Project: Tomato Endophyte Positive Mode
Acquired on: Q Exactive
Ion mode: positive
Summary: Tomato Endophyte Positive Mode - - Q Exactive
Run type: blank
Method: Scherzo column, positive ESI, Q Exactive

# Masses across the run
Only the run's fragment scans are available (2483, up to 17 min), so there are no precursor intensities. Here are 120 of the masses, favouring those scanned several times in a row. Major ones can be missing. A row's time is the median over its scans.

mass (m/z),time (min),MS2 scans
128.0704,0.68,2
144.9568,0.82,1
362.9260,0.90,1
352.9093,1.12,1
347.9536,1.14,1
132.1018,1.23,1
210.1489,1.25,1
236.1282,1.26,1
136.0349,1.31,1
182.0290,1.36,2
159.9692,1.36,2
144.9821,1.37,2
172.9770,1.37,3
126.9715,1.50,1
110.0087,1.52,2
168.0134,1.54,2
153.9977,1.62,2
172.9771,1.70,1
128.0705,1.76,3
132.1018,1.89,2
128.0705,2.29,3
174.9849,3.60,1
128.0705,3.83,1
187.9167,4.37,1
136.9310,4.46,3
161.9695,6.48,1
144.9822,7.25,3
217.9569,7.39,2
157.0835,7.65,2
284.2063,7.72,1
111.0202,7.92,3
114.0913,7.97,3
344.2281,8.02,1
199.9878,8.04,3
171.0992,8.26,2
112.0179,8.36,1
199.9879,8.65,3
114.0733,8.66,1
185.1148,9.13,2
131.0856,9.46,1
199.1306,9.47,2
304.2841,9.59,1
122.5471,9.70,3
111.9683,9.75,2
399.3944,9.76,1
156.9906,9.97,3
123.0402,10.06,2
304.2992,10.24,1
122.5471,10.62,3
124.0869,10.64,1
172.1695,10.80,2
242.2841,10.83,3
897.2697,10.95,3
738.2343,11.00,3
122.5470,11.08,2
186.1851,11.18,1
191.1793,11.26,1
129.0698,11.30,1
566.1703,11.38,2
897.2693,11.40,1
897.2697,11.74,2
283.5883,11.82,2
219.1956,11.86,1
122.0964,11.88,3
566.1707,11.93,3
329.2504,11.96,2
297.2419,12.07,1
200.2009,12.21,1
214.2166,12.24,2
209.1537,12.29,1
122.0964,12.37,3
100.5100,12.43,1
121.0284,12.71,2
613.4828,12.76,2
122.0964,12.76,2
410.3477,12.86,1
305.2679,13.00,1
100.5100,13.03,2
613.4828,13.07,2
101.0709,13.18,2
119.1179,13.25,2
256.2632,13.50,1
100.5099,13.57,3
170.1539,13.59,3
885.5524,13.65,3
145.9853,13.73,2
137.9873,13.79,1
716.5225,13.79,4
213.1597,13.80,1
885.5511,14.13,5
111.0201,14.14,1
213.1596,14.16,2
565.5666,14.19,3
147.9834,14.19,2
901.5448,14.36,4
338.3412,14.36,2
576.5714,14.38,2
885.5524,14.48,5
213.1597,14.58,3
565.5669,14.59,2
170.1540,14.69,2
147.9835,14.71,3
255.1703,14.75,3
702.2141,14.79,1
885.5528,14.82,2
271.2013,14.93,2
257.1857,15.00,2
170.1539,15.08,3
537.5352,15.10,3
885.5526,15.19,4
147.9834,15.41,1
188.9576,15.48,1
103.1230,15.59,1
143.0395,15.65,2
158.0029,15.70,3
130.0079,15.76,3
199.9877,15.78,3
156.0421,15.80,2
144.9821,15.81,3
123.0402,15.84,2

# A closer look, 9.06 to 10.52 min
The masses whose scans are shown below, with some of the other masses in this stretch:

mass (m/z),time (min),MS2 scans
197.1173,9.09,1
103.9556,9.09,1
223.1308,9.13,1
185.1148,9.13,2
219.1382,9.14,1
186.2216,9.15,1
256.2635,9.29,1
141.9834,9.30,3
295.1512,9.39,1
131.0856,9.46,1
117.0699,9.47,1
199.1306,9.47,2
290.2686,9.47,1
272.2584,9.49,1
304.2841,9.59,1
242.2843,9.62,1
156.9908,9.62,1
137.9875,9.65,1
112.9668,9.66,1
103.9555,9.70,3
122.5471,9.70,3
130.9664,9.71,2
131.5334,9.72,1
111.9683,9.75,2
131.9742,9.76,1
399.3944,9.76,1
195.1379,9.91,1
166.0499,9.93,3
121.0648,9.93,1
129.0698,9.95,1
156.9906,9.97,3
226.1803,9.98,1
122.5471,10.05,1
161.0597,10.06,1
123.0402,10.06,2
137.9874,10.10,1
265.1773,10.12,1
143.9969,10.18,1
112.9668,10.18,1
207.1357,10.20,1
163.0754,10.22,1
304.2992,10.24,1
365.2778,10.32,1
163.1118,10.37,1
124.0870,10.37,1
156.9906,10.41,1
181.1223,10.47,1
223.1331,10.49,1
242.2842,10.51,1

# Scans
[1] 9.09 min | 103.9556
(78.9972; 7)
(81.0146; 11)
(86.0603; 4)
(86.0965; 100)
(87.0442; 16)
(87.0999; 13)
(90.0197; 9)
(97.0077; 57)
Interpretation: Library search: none. No formula scored well.

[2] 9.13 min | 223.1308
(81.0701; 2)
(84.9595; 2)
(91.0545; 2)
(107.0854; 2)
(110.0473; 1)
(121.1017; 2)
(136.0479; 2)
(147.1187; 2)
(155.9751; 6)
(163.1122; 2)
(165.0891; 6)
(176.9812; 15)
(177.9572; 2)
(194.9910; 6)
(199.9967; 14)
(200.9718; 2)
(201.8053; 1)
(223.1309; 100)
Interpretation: Assigned product ions: 165.0891 C8H14NaO2+, 163.1122 C11H15O+, 121.1017 C9H13+, 107.0854 C8H11+, 91.0545 C7H7+, 81.0701 C6H9+. Ion formula probably C11H20NaO3+.

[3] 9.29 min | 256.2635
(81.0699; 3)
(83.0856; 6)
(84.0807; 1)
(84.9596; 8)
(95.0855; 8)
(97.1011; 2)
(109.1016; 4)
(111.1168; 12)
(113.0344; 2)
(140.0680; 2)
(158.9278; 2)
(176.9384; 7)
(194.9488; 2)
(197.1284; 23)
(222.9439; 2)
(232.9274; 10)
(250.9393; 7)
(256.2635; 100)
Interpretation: Ion formula probably C16H34NO+.

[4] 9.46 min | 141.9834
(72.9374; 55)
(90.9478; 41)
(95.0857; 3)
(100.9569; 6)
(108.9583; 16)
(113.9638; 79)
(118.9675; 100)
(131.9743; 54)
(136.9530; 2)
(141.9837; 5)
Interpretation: Likely inorganic or metal-containing ion.

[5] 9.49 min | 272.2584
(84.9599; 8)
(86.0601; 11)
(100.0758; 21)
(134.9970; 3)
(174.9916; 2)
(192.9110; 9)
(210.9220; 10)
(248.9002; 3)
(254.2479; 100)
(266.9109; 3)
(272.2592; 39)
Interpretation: C16H34NO2+; most likely C16H33NO2 as [M+H]+. No structure assigned. This scan alone may not settle the call.

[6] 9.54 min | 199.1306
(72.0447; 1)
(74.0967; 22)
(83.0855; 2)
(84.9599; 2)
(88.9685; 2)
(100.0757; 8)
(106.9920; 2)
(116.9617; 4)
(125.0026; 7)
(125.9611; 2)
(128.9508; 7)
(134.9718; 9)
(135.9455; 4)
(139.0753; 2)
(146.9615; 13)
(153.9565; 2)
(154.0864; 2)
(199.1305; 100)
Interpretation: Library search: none. No formula scored well. Low-mass fragments fit 154.0864 C8H12NO2+, 74.0967 C4H12N+.

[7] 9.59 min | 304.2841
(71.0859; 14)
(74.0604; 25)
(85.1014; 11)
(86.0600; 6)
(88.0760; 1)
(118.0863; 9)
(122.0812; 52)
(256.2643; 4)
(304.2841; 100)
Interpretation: C17H38NO3+; most likely C17H37NO3 as [M+H]+. No structure assigned.
Chance of each structure for C17H37NO3 [M+H]+:
0.51 N,N-bis(2-hydroxyethyl)tridecan-1-amine oxide, CCCCCCCCCCCCC[N+]([O-])(CCO)CCO
0.03 CCCCCCCCCCCC(C)[N+]([O-])(CCO)CCO (in silico)
0.46 other

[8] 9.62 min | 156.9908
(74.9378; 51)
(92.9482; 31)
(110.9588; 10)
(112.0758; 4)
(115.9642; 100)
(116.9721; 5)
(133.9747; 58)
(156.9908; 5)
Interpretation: Likely inorganic or metal-containing ion.

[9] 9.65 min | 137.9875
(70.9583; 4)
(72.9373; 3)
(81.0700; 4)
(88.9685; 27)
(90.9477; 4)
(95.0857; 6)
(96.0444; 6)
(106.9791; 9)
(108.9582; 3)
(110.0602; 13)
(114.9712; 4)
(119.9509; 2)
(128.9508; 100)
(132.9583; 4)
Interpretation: Likely inorganic or metal-containing ion.

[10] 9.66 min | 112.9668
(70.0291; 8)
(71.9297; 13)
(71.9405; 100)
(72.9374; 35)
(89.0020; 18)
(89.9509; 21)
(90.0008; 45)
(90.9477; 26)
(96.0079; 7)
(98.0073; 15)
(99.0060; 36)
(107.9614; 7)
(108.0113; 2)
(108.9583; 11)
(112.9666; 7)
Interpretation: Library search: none. No formula scored well.

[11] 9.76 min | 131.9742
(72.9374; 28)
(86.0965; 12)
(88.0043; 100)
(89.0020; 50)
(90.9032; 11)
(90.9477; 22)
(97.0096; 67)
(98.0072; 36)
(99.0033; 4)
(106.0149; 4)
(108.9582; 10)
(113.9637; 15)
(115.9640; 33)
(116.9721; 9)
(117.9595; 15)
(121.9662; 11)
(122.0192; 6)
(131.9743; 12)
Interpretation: Likely iron adduct ion: FeC2H6NO2+. This scan alone may not settle the call.

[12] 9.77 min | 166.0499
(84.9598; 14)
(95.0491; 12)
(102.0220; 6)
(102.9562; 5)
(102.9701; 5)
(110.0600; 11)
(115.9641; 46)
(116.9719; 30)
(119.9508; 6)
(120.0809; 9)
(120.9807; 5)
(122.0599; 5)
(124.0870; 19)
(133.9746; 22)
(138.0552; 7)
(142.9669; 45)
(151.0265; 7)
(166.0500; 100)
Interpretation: Ion formula probably C8H8NO3+. Much of the strong signal is not assigned to this ion.

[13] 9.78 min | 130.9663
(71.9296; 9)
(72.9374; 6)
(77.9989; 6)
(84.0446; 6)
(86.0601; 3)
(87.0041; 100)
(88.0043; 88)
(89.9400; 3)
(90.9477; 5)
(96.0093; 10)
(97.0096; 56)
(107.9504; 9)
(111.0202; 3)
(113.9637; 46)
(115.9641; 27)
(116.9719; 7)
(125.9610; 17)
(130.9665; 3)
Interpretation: Likely iron adduct ion: FeC2H5NO2+.

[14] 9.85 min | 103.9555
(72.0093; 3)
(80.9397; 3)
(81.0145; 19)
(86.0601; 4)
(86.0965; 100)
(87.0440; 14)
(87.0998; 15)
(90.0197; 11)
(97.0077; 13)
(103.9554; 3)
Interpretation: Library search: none. No formula scored well.

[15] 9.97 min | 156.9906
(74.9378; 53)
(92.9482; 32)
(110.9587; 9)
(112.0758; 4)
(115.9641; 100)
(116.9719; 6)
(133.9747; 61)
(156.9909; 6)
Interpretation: Likely inorganic or metal-containing ion.

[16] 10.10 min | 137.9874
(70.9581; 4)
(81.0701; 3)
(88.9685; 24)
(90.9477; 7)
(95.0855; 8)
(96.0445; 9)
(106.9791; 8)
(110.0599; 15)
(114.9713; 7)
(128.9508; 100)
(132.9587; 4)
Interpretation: Likely inorganic or metal-containing ion.

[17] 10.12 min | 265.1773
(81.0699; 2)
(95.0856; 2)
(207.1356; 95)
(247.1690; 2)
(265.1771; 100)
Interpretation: Ion formula probably C14H26NaO3+.

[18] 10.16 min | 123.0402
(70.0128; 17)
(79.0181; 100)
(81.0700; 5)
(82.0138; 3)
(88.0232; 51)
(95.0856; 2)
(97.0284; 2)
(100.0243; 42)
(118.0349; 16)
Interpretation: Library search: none. No formula scored well.

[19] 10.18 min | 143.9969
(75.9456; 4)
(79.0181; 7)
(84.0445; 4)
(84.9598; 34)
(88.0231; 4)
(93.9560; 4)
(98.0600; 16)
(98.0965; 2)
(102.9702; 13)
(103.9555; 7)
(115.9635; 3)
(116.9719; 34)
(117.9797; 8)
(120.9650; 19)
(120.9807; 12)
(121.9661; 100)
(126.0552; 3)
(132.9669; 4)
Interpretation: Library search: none. No formula scored well. Low-mass fragments fit 79.0181 C5H3O+.

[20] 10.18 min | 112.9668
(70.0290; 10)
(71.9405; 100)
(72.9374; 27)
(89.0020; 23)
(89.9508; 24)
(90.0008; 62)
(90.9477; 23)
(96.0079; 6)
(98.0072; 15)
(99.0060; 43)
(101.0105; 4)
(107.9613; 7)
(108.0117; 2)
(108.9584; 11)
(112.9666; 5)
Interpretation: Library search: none. No formula scored well.

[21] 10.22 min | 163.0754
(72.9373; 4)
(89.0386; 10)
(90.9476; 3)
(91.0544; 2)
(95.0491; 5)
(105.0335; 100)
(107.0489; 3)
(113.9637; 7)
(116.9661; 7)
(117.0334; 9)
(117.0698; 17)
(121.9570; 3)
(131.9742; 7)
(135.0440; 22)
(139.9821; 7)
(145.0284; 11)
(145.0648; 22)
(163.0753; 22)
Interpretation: Composition C10H11O2+; not identified further. This scan alone may not settle the call.

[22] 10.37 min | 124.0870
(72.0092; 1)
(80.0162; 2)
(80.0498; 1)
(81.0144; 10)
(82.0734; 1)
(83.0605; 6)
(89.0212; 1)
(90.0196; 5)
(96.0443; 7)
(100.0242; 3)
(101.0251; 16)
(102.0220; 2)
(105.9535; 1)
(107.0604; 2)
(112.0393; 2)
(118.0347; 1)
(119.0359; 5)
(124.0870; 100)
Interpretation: Composition C6H10N3+; not identified further.

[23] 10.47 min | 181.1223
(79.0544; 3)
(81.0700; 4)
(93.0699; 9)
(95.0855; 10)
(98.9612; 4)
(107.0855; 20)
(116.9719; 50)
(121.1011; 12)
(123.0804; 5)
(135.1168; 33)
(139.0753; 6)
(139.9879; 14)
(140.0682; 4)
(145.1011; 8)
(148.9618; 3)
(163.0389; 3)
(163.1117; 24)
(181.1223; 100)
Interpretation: Likely Dihydroactinidiolide, CC1(C)CCCC2(C)OC(=O)C=C12 (C11H16O2, [M+H]+).
Chance of each structure for C11H16O2 [M+H]+:
0.88 Dihydroactinidiolide, CC1(C)CCCC2(C)OC(=O)C=C12
0.12 other

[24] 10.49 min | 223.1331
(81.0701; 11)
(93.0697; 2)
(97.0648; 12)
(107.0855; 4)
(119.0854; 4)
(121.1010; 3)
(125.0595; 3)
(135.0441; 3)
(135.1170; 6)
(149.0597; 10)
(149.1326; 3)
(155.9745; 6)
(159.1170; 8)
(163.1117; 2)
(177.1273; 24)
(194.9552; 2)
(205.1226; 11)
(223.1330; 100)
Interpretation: C13H19O3+; most likely C13H18O3 as [M+H]+. No structure assigned. This scan alone may not settle the call.

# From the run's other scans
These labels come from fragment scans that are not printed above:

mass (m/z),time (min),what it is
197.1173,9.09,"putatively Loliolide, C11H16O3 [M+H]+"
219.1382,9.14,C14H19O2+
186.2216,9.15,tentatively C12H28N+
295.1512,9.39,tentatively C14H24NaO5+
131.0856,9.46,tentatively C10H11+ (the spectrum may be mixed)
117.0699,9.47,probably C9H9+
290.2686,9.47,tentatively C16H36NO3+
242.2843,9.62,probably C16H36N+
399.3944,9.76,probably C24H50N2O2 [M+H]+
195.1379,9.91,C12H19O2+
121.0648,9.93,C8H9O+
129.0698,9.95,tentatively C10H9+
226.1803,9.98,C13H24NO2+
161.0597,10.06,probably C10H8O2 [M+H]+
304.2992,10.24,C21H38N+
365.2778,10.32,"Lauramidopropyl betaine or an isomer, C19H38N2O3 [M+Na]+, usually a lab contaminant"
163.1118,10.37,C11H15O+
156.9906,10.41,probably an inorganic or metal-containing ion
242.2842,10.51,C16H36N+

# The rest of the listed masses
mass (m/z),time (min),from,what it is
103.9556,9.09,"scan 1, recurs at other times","not assigned (perhaps background, or a peak's tail)"
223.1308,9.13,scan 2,tentatively C11H20NaO3+
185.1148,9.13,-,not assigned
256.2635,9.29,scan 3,tentatively C16H34NO+
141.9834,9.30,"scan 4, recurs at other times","probably an inorganic or metal-containing ion (perhaps background, or a peak's tail)"
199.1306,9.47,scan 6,not assigned
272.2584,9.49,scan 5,probably C16H33NO2 [M+H]+
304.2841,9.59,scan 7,probably C17H37NO3 [M+H]+
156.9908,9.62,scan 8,probably an inorganic or metal-containing ion
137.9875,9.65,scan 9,probably an inorganic or metal-containing ion
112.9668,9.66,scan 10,not assigned
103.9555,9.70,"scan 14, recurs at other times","not assigned (perhaps background, or a peak's tail)"
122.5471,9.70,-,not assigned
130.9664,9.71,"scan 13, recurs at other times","probably an iron adduct ion (perhaps background, or a peak's tail)"
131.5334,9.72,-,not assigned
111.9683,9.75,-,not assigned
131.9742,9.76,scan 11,probably an iron adduct ion
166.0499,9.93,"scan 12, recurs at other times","tentatively C8H8NO3+ (the spectrum may be mixed) (perhaps background, or a peak's tail)"
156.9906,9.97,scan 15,probably an inorganic or metal-containing ion
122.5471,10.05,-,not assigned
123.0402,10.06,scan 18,not assigned
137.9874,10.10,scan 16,probably an inorganic or metal-containing ion
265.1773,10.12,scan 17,tentatively C14H26NaO3+
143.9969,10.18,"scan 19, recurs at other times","not assigned (perhaps background, or a peak's tail)"
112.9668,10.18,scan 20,not assigned
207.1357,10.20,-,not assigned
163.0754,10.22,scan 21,probably C10H11O2+
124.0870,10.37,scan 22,probably C6H10N3+
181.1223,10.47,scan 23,"likely Dihydroactinidiolide, C11H16O2 [M+H]+"
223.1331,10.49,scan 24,probably C13H18O3 [M+H]+